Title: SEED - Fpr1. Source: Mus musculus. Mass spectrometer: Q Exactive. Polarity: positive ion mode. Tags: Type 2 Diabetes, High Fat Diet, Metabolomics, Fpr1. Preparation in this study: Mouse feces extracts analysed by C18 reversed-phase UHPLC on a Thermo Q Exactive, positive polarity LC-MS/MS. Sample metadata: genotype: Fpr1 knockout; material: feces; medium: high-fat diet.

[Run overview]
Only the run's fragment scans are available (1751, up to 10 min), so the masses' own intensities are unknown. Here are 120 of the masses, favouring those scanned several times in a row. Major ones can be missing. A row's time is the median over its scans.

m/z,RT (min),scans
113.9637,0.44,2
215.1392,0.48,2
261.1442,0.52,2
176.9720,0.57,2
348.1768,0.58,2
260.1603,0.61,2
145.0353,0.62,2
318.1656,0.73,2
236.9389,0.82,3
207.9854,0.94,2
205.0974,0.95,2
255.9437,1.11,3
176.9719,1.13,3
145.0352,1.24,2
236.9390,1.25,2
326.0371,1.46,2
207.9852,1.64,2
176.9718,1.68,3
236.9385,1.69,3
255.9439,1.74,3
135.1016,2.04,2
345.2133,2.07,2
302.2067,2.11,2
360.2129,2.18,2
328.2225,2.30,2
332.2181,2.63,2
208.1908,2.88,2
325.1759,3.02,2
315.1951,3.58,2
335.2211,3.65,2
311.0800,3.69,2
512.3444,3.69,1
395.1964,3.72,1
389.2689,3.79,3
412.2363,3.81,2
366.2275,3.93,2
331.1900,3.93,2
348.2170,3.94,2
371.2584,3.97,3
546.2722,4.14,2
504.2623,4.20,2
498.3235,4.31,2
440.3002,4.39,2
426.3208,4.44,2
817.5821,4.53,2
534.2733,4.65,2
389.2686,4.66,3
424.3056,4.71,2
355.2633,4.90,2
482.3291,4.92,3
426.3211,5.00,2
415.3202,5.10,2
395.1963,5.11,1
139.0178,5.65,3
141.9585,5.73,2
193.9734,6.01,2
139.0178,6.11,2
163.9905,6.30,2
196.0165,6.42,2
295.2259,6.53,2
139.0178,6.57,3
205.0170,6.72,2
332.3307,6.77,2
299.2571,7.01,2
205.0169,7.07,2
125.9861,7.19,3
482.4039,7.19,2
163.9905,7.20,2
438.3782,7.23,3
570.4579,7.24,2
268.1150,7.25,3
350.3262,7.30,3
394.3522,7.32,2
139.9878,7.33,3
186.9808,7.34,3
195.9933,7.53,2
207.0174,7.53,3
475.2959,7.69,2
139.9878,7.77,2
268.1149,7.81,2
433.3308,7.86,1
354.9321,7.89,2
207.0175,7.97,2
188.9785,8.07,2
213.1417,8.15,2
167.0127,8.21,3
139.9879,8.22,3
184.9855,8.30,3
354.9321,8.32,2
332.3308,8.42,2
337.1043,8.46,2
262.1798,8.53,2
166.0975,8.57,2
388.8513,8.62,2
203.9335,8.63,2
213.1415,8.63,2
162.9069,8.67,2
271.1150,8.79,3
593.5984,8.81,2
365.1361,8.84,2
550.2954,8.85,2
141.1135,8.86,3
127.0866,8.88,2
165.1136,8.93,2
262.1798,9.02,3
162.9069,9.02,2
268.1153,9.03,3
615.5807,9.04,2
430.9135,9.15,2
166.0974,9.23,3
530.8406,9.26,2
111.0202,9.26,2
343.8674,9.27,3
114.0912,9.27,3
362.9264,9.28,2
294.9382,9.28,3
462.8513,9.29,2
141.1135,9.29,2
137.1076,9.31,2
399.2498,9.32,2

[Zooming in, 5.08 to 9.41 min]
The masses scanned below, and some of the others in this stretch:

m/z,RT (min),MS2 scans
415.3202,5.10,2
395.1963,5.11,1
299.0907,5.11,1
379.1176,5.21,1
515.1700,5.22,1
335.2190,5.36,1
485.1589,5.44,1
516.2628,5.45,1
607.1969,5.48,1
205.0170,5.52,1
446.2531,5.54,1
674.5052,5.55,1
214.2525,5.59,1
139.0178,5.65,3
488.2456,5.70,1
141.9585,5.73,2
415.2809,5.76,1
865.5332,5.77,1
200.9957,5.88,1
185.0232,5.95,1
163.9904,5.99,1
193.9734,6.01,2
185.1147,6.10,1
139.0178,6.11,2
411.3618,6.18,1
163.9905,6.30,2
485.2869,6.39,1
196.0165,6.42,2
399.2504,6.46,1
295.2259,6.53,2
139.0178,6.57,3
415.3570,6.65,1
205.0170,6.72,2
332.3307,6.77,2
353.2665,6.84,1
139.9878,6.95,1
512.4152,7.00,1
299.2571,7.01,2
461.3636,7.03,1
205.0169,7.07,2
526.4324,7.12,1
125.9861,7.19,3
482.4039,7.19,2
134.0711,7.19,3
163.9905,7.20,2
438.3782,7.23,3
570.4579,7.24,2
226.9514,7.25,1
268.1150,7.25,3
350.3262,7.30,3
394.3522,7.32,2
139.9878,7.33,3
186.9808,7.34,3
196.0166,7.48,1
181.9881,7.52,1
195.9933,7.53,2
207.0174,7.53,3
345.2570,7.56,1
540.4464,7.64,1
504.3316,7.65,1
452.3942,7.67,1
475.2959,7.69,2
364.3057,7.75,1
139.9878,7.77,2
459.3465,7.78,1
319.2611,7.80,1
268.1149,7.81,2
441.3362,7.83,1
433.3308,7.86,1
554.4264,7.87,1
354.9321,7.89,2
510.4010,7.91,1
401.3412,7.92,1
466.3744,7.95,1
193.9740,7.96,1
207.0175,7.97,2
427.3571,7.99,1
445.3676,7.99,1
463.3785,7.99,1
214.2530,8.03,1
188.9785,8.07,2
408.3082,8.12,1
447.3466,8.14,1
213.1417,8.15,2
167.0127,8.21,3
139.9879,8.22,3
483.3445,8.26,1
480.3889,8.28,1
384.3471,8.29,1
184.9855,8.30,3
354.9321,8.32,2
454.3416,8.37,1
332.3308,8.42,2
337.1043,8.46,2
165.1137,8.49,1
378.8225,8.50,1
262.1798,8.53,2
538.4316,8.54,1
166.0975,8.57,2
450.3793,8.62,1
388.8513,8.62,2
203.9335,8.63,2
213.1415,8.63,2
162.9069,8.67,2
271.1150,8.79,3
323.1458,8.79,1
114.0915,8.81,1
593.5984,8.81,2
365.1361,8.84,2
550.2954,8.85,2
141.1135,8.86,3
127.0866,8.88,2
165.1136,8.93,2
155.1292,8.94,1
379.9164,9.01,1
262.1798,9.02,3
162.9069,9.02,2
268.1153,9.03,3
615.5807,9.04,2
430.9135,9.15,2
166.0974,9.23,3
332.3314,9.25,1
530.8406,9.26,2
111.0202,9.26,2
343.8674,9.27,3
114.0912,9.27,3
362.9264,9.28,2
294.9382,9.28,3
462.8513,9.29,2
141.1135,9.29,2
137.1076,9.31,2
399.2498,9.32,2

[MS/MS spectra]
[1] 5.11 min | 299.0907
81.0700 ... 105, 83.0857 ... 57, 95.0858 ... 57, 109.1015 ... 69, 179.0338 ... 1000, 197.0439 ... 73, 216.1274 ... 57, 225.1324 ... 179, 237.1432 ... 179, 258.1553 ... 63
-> Ion formula probably C17H15O5+. Confidence 0.76.
Peak formulas, by exact mass:
  81.0700 C6H9+
  179.0338 C9H7O4+
  197.0439 C9H9O5+

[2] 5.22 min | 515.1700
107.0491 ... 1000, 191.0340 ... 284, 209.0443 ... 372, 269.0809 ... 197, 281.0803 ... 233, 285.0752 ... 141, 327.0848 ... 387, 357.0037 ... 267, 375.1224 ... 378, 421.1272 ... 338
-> C30H27O8+; most likely C30H26O8 as [M+H]+. No structure assigned. Confidence 0.83.
Peak formulas, by exact mass:
  107.0491 C7H7O+
  191.0340 C10H7O4+
  209.0443 C10H9O5+
  269.0809 C16H13O4+
  281.0803 C17H13O4+
  285.0752 C16H13O5+
  375.1224 C23H19O5+
  421.1272 C24H21O7+ loss of C6H6O

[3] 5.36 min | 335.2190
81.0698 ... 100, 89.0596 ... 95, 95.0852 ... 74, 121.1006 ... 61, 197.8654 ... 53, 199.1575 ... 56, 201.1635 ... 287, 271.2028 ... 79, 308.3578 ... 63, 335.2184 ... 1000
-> Ion formula probably C18H32NaO4+. Confidence 0.64.
Peak formulas, by exact mass:
  81.0698 C6H9+
  95.0852 C7H11+
  121.1006 C9H13+
  201.1635 C15H21+
  271.2028 C17H28NaO+ loss of CH2O2 + H2O
  335.2184 C18H32NaO4+ precursor

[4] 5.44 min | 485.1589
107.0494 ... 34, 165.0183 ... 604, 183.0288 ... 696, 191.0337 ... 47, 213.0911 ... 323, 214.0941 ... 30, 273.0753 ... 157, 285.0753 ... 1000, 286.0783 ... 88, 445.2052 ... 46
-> Ion formula probably C29H25O7+. Confidence 0.54.
Peak formulas, by exact mass:
  165.0183 C8H5O4+
  183.0288 C8H7O5+
  191.0337 C10H7O4+
  213.0911 C14H13O2+
  273.0753 C15H13O5+
  285.0753 C16H13O5+

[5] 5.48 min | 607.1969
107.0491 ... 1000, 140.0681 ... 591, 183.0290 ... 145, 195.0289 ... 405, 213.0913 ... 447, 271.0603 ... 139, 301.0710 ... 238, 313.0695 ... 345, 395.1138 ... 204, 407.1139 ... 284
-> C36H31O9+; most likely C36H30O9 as [M+H]+. No structure assigned. Confidence 0.75.
Peak formulas, by exact mass:
  107.0491 C7H7O+
  183.0290 C8H7O5+
  195.0289 C9H7O5+
  213.0913 C14H13O2+
  271.0603 C15H11O5+
  301.0710 C16H13O6+
  313.0695 C17H13O6+
  395.1138 C22H19O7+
  407.1139 C23H19O7+

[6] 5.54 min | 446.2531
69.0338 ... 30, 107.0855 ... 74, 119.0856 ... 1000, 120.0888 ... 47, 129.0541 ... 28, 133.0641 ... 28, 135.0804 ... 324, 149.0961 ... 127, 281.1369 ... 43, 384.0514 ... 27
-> C25H36NO6+; most likely C25H32O6 as [M+NH4]+. No structure assigned. Confidence 0.88.
Peak formulas, by exact mass:
  107.0855 C8H11+
  119.0856 C9H11+
  135.0804 C9H11O+
  149.0961 C10H13O+
Candidates for C25H32O6 [M+NH4]+, with the chance of each:
  Cc1ccc(C2OC(C(O)CO)C3OC(c4ccc(C)c(C)c4)OC(C)C3O2)cc1C (13%)
  Cc1ccc(C2OC3COC(c4ccc(C(C)C)cc4)OC3C(C(O)CO)O2)cc1C (9%)
  Cc1ccc(C2OCC3OC(c4ccc(C(C)C)cc4)OC(C(O)CO)C3O2)cc1C (5%)
  something else (73%)

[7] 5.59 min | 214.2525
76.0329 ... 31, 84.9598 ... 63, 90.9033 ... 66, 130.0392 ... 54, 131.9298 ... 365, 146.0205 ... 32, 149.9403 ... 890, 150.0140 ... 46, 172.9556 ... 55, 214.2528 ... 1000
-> Ion formula probably C14H32N+.

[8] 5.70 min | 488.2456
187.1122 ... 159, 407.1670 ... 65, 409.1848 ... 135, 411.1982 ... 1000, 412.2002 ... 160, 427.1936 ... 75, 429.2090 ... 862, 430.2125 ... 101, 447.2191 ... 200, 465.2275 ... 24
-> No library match. Formula candidates: C27H38NO5S+, score 0.34.

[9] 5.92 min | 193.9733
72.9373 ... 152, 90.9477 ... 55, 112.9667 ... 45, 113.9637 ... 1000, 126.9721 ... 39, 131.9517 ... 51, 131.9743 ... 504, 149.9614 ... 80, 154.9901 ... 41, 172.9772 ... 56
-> Reads as inorganic or metal-containing ion. Confidence 0.80.

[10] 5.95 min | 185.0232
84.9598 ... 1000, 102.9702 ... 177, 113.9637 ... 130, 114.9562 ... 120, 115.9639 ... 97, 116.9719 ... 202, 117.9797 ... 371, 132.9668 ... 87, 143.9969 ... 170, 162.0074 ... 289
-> Reads as inorganic or metal-containing ion. Confidence 0.80.

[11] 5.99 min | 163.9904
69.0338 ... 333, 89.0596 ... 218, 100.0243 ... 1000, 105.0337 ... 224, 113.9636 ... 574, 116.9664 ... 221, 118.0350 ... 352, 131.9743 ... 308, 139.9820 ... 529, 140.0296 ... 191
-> Probably not a sample metabolite as such: iron adduct ion, FeC5H6N3+. Confidence 0.88.

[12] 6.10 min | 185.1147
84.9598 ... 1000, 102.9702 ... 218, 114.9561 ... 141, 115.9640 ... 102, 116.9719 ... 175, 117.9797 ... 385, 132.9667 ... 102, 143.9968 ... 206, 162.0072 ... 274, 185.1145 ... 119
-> Reads as inorganic or metal-containing ion. A better scan would help confirm this. Confidence 0.78.

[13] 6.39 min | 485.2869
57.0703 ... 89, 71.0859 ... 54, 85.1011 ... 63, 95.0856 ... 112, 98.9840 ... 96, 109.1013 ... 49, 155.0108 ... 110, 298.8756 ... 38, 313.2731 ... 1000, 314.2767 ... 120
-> A weak lead: LPG 16:0, C22H45O9P, [M+H]+. Confidence 0.68.
Peak formulas, by exact mass:
  57.0703 C4H9+
  71.0859 C5H11+
  85.1011 C6H13+
  95.0856 C7H11+
  98.9840 H4O4P+
  109.1013 C8H13+
  155.0108 C3H8O5P+
  313.2731 C19H37O3+

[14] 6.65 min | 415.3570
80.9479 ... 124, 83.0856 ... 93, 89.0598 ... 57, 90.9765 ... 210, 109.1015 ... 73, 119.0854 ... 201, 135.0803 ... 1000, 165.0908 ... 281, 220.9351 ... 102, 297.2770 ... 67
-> Ion formula probably C28H47O2+. A better scan would help confirm this. Confidence 0.89.
Peak formulas, by exact mass:
  83.0856 C6H11+
  109.1015 C8H13+
  119.0854 C9H11+
  135.0803 C9H11O+
  165.0908 C10H13O2+

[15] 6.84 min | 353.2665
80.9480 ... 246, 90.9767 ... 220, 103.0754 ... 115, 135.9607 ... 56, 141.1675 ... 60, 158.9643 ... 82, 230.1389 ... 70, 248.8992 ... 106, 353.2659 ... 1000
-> Ion formula probably C19H38NaO4+. This ion alone may not settle the call.

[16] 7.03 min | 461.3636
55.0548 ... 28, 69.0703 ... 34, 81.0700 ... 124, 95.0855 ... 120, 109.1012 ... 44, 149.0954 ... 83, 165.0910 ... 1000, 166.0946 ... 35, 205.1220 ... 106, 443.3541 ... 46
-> Tentatively 13'-carboxy-alpha-tocopherol, Cc1c(C)c2c(c(C)c1O)CCC(C)(CCCC(C)CCCC(C)CCCC(C)C(=O)O)O2 or a related isomer (C29H48O4, [M+H]+). Confidence 0.54. Class: Prenol lipids.
Peak formulas, by exact mass:
  81.0700 C6H9+
  95.0855 C7H11+
  109.1012 C8H13+
  149.0954 C10H13O+
  165.0910 C10H13O2+
  205.1220 C13H17O2+

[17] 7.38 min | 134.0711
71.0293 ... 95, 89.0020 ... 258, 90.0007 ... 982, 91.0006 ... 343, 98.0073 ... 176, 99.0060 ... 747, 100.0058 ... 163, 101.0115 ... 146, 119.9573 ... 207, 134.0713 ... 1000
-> Ion formula C7H8N3+; adduct and structure open. May be an in-source fragment. Some main peaks are unassigned, so the spectrum may be mixed.

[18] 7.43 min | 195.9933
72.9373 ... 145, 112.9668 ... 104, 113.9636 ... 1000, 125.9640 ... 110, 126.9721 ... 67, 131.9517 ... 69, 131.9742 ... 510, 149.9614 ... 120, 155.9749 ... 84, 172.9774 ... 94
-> Reads as inorganic or metal-containing ion. Confidence 0.80.

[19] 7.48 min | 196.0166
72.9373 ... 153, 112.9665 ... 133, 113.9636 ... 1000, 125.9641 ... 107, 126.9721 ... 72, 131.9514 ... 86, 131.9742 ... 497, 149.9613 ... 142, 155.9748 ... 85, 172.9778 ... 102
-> Reads as inorganic or metal-containing ion. Confidence 0.80.

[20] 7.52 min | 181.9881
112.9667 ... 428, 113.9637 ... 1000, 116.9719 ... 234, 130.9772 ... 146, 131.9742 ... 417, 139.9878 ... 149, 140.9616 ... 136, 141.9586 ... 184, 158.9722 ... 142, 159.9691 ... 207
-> Reads as inorganic or metal-containing ion. Confidence 0.80.

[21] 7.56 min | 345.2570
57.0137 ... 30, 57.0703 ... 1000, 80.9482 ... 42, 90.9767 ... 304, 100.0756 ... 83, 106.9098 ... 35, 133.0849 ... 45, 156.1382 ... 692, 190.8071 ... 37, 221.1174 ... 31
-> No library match. Formula: undetermined. By mass alone: 156.1382 C9H18NO+, 100.0756 C5H10NO+, 57.0703 C4H9+.

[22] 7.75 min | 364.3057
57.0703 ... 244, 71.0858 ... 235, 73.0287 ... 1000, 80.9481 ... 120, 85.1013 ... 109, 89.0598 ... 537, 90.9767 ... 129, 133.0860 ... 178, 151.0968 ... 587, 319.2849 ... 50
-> Ion formula C19H42NO5+; adduct and structure open. Confidence 0.99. Class: Carboxylic acids and derivatives.
Peak formulas, by exact mass:
  57.0703 C4H9+
  71.0858 C5H11+
  73.0287 C3H5O2+
  85.1013 C6H13+
  151.0968 C6H15O4+
  319.2849 C18H39O4+ loss of CH3NO

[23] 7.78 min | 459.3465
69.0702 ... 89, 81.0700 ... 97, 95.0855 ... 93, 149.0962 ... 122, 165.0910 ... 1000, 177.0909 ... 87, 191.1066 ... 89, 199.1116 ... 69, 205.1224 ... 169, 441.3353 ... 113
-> Ion formula C29H47O4+; adduct and structure open. Confidence 1.00. Class: Prenol lipids.
Peak formulas, by exact mass:
  69.0702 C5H9+
  81.0700 C6H9+
  95.0855 C7H11+
  149.0962 C10H13O+
  165.0910 C10H13O2+
  177.0909 C11H13O2+
  191.1066 C12H15O2+
  199.1116 C14H15O+
  205.1224 C13H17O2+
  441.3353 C29H45O3+ loss of H2O

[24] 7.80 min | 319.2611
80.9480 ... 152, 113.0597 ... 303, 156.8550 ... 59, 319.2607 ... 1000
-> Ion formula C19H36NaO2+; adduct and structure open. This ion alone may not settle the call. Confidence 0.95.
Peak formulas, by exact mass:
  113.0597 C6H9O2+
  319.2607 C19H36NaO2+ precursor

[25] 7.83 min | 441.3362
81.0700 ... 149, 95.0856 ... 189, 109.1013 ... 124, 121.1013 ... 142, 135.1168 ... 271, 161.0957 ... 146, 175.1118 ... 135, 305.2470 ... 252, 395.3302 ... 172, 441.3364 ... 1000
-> Ion formula C29H45O3+; adduct and structure open. Confidence 1.00. Class: Steroids and steroid derivatives.
Peak formulas, by exact mass:
  81.0700 C6H9+
  95.0856 C7H11+
  109.1013 C8H13+
  121.1013 C9H13+
  135.1168 C10H15+
  161.0957 C11H13O+
  175.1118 C12H15O+
  305.2470 C20H33O2+
  395.3302 C28H43O+ loss of CH2O2
  441.3364 C29H45O3+ precursor

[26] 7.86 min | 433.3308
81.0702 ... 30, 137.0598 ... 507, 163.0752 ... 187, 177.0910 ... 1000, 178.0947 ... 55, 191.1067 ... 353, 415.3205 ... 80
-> Ion formula C27H45O4+; adduct and structure open. Confidence 1.00. Class: Prenol lipids.
Peak formulas, by exact mass:
  137.0598 C8H9O2+
  163.0752 C10H11O2+
  177.0910 C11H13O2+
  191.1067 C12H15O2+
  415.3205 C27H43O3+ loss of H2O

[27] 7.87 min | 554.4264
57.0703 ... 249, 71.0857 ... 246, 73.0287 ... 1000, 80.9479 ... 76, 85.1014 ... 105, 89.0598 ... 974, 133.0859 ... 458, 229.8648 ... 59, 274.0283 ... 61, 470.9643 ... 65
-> C28H60NO9+; most likely C28H56O9 as [M+NH4]+. No structure assigned. Confidence 0.97.
Peak formulas, by exact mass:
  57.0703 C4H9+
  71.0857 C5H11+
  73.0287 C3H5O2+
  85.1014 C6H13+
  89.0598 C4H9O2+
  133.0859 C6H13O3+
Candidates for C28H56O9 [M+NH4]+, with the chance of each:
  CCCCCCCCCCCCCC(=O)OCCOCCOCCOCCOCCOCCOCCO (25%)
  something else (75%)

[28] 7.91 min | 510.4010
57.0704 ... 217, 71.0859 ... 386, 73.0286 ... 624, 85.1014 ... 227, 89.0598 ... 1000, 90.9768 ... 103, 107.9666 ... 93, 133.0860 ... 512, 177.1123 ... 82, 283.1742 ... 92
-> C26H56NO8+; most likely C26H52O8 as [M+NH4]+. No structure assigned. Confidence 0.98. Class: Carboxylic acids and derivatives.
Peak formulas, by exact mass:
  57.0704 C4H9+
  71.0859 C5H11+
  73.0286 C3H5O2+
  85.1014 C6H13+
  89.0598 C4H9O2+
  133.0860 C6H13O3+
  177.1123 C8H17O4+
  283.1742 C12H27O7+
Candidates for C26H52O8 [M+NH4]+, with the chance of each:
  CCCCCCCCCCCCCOCCOCCOCCOCCOCCOCCOC=O (in silico) (5%)
  CCCCCCCCCCCCCC(=O)OCCOCCOCCOCCOCCOCCO (5%)
  something else (90%)

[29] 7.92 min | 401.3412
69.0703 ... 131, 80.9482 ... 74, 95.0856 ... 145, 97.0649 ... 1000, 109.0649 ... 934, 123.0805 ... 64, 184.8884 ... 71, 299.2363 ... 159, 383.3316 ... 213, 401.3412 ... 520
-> Ion formula C27H45O2+; adduct and structure open. Confidence 1.00. Class: Steroids and steroid derivatives.
Peak formulas, by exact mass:
  69.0703 C5H9+
  95.0856 C7H11+
  97.0649 C6H9O+
  109.0649 C7H9O+
  123.0805 C8H11O+
  299.2363 C21H31O+
  383.3316 C27H43O+ loss of H2O
  401.3412 C27H45O2+ precursor

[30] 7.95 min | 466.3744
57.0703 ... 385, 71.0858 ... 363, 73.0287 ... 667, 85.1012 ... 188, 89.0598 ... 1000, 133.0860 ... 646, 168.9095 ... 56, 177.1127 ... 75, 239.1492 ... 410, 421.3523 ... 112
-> C24H52NO7+; most likely C24H48O7 as [M+NH4]+. No structure assigned. Confidence 0.90. Class: Carboxylic acids and derivatives.
Peak formulas, by exact mass:
  57.0703 C4H9+
  71.0858 C5H11+
  73.0287 C3H5O2+
  85.1012 C6H13+
  239.1492 C10H23O6+
  421.3523 C23H49O6+ loss of CH3NO
Candidates for C24H48O7 [M+NH4]+, with the chance of each:
  CCCCCCCCCCCCCC(=O)OCCOCCOCCOCCOCCO (7%)
  CCCCCCCCCCCCCOCCOCCOCCOCCOCCOC=O (in silico) (7%)
  CCCCCCCCCCCCOCCOCCOCCOCCOCCOC(C)=O (4%)
  something else (82%)

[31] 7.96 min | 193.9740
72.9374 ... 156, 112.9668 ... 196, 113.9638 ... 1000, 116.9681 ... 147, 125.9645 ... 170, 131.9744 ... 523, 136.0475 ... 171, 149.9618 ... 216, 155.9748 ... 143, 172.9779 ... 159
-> Reads as inorganic or metal-containing ion. Confidence 0.80.

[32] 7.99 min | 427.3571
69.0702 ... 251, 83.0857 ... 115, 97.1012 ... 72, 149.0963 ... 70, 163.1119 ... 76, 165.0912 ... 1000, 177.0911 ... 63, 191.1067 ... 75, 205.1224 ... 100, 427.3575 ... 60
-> Ion formula C29H47O2+; adduct and structure open. Confidence 0.99.
Peak formulas, by exact mass:
  69.0702 C5H9+
  83.0857 C6H11+
  97.1012 C7H13+
  149.0963 C10H13O+
  163.1119 C11H15O+
  165.0912 C10H13O2+
  177.0911 C11H13O2+
  191.1067 C12H15O2+
  205.1224 C13H17O2+
  427.3575 C29H47O2+ precursor

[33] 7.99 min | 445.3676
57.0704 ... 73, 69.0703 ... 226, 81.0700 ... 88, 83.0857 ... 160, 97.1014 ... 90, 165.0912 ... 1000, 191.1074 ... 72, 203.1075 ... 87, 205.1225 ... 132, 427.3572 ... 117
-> Ion formula C29H49O3+; adduct and structure open. Confidence 1.00. Class: Prenol lipids.
Peak formulas, by exact mass:
  57.0704 C4H9+
  69.0703 C5H9+
  81.0700 C6H9+
  83.0857 C6H11+
  97.1014 C7H13+
  165.0912 C10H13O2+
  191.1074 C12H15O2+
  203.1075 C13H15O2+
  205.1225 C13H17O2+
  427.3572 C29H47O2+ loss of H2O

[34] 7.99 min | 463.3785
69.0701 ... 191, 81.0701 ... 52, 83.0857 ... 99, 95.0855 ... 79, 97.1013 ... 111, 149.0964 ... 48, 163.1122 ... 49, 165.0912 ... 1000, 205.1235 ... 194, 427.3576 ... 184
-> Tentatively Cc1c(C)c2c(c(C)c1O)CCC(C)(CCCC(C)CCCC(C)(O)CCCC(C)(C)O)O2 or a related isomer (C29H50O4, [M+H]+). Confidence 0.51. Class: Prenol lipids.
Peak formulas, by exact mass:
  69.0701 C5H9+
  81.0701 C6H9+
  83.0857 C6H11+
  95.0855 C7H11+
  97.1013 C7H13+
  149.0964 C10H13O+
  163.1122 C11H15O+
  165.0912 C10H13O2+
  427.3576 C29H47O2+ loss of 2 H2O
Candidates for C29H50O4 [M+H]+, with the chance of each:
  Cc1c(C)c2c(c(C)c1O)CCC(C)(CCCC(C)CCCC(C)(O)CCCC(C)(C)O)O2 (15%)
  Cc1c(C)c2c(c(C)c1O)CCC(C)(CCCC(C)CC(O)CC(C)CCCC(C)(C)O)O2 (5%)
  something else (80%)

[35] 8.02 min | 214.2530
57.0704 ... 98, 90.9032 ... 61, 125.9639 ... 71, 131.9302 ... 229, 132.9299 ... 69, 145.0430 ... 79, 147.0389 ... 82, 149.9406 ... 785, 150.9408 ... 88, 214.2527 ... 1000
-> Ion formula probably C14H32N+.

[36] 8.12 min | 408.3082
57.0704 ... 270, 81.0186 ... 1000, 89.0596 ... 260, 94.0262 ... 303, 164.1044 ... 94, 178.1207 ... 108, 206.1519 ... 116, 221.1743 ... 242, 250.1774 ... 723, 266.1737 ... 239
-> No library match. Formula: undetermined. By mass alone: 89.0596 C4H9O2+, 57.0704 C4H9+. Commonly read as 89.0596 (polyethylene glycol unit), though other structures fit.

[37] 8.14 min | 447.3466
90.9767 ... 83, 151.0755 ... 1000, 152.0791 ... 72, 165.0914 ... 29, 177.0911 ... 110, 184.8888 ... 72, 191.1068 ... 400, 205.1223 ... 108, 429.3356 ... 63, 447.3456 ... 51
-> Ion formula C28H47O4+; adduct and structure open. Confidence 0.98. Class: Prenol lipids.
Peak formulas, by exact mass:
  151.0755 C9H11O2+
  177.0911 C11H13O2+
  191.1068 C12H15O2+
  205.1223 C13H17O2+
  429.3356 C28H45O3+ loss of H2O
  447.3456 C28H47O4+ precursor

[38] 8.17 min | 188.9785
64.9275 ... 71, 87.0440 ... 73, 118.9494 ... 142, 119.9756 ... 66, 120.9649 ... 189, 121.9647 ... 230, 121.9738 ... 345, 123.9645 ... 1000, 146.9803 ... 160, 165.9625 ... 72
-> Reads as inorganic or metal-containing ion. Confidence 0.80.

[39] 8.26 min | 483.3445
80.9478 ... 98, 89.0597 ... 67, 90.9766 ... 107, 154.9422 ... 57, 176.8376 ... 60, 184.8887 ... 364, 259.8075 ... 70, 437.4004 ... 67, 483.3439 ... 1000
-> Ion formula probably C29H48NaO4+. This ion alone may not settle the call.

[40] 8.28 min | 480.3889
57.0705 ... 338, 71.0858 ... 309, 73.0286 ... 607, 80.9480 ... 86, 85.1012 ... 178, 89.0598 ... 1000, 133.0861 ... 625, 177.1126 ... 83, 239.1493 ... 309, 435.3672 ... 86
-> C25H54NO7+; most likely C25H50O7 as [M+NH4]+. No structure assigned. Confidence 0.93.
Peak formulas, by exact mass:
  57.0705 C4H9+
  71.0858 C5H11+
  73.0286 C3H5O2+
  85.1012 C6H13+
  239.1493 C10H23O6+
  435.3672 C24H51O6+ loss of CH3NO
Candidates for C25H50O7 [M+NH4]+, with the chance of each:
  CCCCCCCCCCCCCCOCCOCCOCCOCCOCCOC=O (in silico) (11%)
  CCCCCCCCCCCCCOCCOCCOCCOCCOCCOC(C)=O (5%)
  something else (84%)

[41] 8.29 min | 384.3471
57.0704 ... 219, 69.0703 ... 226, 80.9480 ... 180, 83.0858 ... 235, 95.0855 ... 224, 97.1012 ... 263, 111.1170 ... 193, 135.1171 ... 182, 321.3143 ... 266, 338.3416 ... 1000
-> C23H46NO3+; most likely C23H45NO3 as [M+H]+. No structure assigned. Confidence 0.93.
Peak formulas, by exact mass:
  57.0704 C4H9+
  69.0703 C5H9+
  83.0858 C6H11+
  95.0855 C7H11+
  97.1012 C7H13+
  111.1170 C8H15+
  135.1171 C10H15+
  321.3143 C22H41O+ loss of CH5NO2
  338.3416 C22H44NO+ loss of CH2O2
Candidates for C23H45NO3 [M+H]+, with the chance of each:
  23-amino-23-oxotricosanoic acid, NC(=O)CCCCCCCCCCCCCCCCCCCCCC(=O)O (14%)
  something else (86%)

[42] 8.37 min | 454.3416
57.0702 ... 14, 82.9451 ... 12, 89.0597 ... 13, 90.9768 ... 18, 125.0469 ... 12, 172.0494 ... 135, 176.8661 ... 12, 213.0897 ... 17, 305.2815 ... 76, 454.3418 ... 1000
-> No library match. Formula: undetermined. By mass alone: 89.0597 C4H9O2+, 57.0702 C4H9+.

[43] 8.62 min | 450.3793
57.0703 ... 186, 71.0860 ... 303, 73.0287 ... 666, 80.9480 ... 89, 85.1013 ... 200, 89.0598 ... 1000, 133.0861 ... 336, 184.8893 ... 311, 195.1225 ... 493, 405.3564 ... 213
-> C24H52NO6+; most likely C24H48O6 as [M+NH4]+. No structure assigned. Confidence 0.96. Class: Carboxylic acids and derivatives.
Peak formulas, by exact mass:
  57.0703 C4H9+
  71.0860 C5H11+
  73.0287 C3H5O2+
  85.1013 C6H13+
  195.1225 C8H19O5+
  405.3564 C23H49O5+ loss of CH3NO
Candidates for C24H48O6 [M+NH4]+, with the chance of each:
  CCCCCCCCCCCCCCCOCCOCCOCCOCCOC=O (in silico) (20%)
  something else (80%)

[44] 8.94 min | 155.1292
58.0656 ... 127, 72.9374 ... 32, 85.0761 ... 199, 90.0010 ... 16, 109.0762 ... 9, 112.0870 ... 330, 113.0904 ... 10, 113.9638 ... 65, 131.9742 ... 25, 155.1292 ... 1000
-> C7H15N4+; most likely C7H14N4 as [M+H]+. No structure assigned. Confidence 0.96.
Peak formulas, by exact mass:
  58.0656 C3H8N+ loss of C4H7N3
  85.0761 C4H9N2+ loss of C3H6N2
  112.0870 C5H10N3+ loss of C2H5N
  155.1292 C7H15N4+ precursor
Candidates, with the chance of each:
  1,3,6,8-tetrazatricyclo[4.3.1.13,8]undecane, C1CN2CN3CN1CN(C2)C3 as [M+H]+ (39%)
  2-methyl-1,3,5,7-tetrazatricyclo[3.3.1.13,7]decane, CC1N2CN3CN(C2)CN1C3 as [M+H]+ (8%)
  1-methyl-3,5,7-triaza-1-azoniatricyclo[3.3.1.13,7]decane, C[N+]12CN3CN(CN(C3)C1)C2 as [M]+ (5%)
  something else (48%)

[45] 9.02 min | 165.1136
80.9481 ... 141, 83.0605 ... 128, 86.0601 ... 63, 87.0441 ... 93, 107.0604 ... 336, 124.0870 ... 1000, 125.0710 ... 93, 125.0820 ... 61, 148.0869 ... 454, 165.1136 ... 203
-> Ion formula C8H13N4+; adduct and structure open. Confidence 1.00.
Peak formulas, by exact mass:
  83.0605 C4H7N2+ loss of C4H6N2
  107.0604 C6H7N2+ loss of C2H6N2
  124.0870 C6H10N3+ loss of C2H3N
  125.0820 C5H9N4+ loss of C3H4
  148.0869 C8H10N3+ loss of NH3
  165.1136 C8H13N4+ precursor

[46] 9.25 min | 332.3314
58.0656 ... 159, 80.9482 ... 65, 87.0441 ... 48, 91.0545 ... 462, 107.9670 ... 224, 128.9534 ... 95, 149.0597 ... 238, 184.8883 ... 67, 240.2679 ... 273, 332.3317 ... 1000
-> [M]+ of C23H42N: Benzyl-dimethyl-tetradecylammonium, CCCCCCCCCCCCCC[N+](C)(C)Cc1ccccc1, or an isomer much like it. Confidence 0.97. Class: Benzene and substituted derivatives.
Peak formulas, by exact mass:
  58.0656 C3H8N+
  91.0545 C7H7+
  240.2679 C16H34N+ loss of C7H8
  332.3317 C23H42N+ precursor

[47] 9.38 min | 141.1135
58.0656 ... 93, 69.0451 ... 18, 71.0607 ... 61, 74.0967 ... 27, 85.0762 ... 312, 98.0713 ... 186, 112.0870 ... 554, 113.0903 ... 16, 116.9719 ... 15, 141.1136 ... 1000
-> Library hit: Methenamine; C6H12N4; [M+H]+; C1N2CN3CN1CN(C2)C3.
Peak formulas, by exact mass:
  58.0656 C3H8N+ loss of C3H5N3
  71.0607 C3H7N2+ loss of C3H6N2
  85.0762 C4H9N2+ loss of C2H4N2
  98.0713 C4H8N3+ loss of C2H5N
  112.0870 C5H10N3+ loss of CH3N
  141.1136 C6H13N4+ precursor

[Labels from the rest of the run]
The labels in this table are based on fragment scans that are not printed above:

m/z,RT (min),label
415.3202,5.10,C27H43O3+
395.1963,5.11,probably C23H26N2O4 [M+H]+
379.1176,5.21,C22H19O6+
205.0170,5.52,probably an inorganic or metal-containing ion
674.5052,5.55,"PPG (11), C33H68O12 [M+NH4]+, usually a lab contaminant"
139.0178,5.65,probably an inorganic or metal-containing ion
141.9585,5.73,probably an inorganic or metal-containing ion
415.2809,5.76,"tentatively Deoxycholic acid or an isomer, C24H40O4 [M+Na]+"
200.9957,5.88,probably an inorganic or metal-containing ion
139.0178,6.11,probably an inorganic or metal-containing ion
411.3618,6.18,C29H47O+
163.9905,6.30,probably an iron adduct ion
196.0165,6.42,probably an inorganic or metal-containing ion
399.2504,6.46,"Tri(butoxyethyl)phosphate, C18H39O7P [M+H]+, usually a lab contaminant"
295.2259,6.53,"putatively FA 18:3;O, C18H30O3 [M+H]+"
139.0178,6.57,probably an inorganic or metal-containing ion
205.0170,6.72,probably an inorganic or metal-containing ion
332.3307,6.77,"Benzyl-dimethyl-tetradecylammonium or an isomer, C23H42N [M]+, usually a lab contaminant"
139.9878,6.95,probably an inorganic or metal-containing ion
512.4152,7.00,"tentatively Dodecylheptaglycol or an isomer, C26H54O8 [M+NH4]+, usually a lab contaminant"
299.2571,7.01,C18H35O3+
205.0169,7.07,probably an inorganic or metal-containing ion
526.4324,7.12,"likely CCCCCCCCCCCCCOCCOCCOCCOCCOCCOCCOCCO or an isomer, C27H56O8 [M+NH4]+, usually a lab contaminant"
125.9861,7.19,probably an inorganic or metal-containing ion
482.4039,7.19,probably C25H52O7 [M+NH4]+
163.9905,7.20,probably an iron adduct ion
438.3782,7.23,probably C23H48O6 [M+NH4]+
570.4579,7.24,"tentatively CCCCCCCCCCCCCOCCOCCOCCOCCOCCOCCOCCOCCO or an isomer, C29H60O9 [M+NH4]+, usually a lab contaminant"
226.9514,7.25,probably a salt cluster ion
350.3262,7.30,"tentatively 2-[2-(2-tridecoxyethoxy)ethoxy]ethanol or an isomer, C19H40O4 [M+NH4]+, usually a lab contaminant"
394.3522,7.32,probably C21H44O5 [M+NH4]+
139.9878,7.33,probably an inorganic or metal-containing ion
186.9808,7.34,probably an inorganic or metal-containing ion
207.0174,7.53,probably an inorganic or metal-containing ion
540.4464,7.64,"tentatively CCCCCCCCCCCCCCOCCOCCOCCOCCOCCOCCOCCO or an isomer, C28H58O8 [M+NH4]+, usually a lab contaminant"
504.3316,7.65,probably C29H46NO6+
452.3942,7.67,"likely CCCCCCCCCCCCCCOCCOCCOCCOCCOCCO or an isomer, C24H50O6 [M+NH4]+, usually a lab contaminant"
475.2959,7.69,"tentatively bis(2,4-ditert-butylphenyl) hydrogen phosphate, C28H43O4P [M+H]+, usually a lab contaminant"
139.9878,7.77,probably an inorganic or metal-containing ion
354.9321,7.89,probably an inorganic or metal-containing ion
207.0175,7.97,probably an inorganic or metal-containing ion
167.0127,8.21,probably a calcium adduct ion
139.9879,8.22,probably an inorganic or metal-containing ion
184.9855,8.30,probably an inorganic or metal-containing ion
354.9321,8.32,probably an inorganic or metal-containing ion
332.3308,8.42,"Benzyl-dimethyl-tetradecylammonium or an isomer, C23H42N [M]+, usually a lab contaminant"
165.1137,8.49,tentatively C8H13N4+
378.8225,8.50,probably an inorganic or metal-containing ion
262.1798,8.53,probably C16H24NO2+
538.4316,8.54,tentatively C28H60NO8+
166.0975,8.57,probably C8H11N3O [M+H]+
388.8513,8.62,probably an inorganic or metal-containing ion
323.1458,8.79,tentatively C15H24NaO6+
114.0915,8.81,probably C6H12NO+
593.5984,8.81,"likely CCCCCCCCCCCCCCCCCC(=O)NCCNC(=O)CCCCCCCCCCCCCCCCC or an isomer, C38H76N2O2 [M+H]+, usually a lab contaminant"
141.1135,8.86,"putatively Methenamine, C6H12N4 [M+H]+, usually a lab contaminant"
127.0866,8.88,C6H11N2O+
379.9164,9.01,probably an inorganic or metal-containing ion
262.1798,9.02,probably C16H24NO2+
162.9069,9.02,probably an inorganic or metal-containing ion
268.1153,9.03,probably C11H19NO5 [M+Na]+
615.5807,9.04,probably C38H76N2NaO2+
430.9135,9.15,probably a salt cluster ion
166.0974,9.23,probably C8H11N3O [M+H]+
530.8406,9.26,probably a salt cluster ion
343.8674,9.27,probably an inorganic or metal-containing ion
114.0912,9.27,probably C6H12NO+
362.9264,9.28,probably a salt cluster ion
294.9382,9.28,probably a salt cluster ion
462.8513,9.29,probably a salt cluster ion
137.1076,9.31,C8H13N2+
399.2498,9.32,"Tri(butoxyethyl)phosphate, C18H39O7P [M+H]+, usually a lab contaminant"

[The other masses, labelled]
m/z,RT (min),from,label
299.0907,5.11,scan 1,tentatively C17H15O5+
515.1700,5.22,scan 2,probably C30H26O8 [M+H]+
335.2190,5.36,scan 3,tentatively C18H32NaO4+
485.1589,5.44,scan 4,tentatively C29H25O7+
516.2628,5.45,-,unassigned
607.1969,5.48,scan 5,probably C36H30O9 [M+H]+
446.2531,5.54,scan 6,probably C25H32O6 [M+NH4]+
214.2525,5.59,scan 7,tentatively C14H32N+
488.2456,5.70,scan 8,unassigned
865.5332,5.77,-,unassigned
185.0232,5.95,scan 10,probably an inorganic or metal-containing ion
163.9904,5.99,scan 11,probably an iron adduct ion
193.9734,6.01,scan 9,probably an inorganic or metal-containing ion
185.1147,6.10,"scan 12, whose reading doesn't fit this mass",unassigned
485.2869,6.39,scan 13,"tentatively LPG 16:0, C22H45O9P [M+H]+"
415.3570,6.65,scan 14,tentatively C28H47O2+
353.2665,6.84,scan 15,tentatively C19H38NaO4+
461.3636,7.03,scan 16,"tentatively 13'-carboxy-alpha-tocopherol or an isomer, C29H48O4 [M+H]+"
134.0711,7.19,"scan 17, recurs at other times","probably C7H8N3+ (the spectrum may be mixed) (perhaps background, or a peak's tail)"
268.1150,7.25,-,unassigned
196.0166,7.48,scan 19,probably an inorganic or metal-containing ion
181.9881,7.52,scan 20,probably an inorganic or metal-containing ion
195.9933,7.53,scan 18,probably an inorganic or metal-containing ion
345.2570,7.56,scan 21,unassigned
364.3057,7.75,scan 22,C19H42NO5+
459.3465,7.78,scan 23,C29H47O4+
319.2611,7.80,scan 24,probably C19H36NaO2+
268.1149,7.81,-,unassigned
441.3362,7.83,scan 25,C29H45O3+
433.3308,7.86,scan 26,C27H45O4+
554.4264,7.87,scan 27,probably C28H56O9 [M+NH4]+
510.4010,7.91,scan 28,probably C26H52O8 [M+NH4]+
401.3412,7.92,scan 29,C27H45O2+
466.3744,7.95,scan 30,probably C24H48O7 [M+NH4]+
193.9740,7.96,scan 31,probably an inorganic or metal-containing ion
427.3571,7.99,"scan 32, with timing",probably [M+H-2H2O]+ of the molecule that gives 463.3785 (C29H50O4)
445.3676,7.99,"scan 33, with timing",probably [M+H-H2O]+ of the molecule that gives 463.3785 (C29H50O4)
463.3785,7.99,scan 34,"tentatively Cc1c(C)c2c(c(C)c1O)CCC(C)(CCCC(C)CCCC(C)(O)CCCC(C)(C)O)O2 or an isomer, C29H50O4 [M+H]+"
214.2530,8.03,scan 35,tentatively C14H32N+
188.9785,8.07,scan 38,probably an inorganic or metal-containing ion
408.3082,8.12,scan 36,unassigned
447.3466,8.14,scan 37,C28H47O4+
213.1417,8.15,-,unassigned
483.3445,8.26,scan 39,tentatively C29H48NaO4+
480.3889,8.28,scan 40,probably C25H50O7 [M+NH4]+
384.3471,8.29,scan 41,probably C23H45NO3 [M+H]+
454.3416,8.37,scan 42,unassigned
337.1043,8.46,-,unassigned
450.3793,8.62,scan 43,probably C24H48O6 [M+NH4]+
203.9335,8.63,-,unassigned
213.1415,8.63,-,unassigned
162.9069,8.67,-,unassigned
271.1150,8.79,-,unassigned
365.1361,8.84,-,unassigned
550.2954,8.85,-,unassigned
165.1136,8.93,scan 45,C8H13N4+
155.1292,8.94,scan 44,probably C7H14N4 [M+H]+
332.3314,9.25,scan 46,"Benzyl-dimethyl-tetradecylammonium or an isomer, C23H42N [M]+, usually a lab contaminant"
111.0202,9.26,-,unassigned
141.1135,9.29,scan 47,"putatively Methenamine, C6H12N4 [M+H]+, usually a lab contaminant"

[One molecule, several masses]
- At 7.99 min, 3 masses probably come from one molecule, tentatively Cc1c(C)c2c(c(C)c1O)CCC(C)(CCCC(C)CCCC(C)(O)CCCC(C)(C)O)O2 or an isomer (C29H50O4): 463.3785 [M+H]+, 445.3676 [M+H-H2O]+ and 427.3571 [M+H-2H2O]+.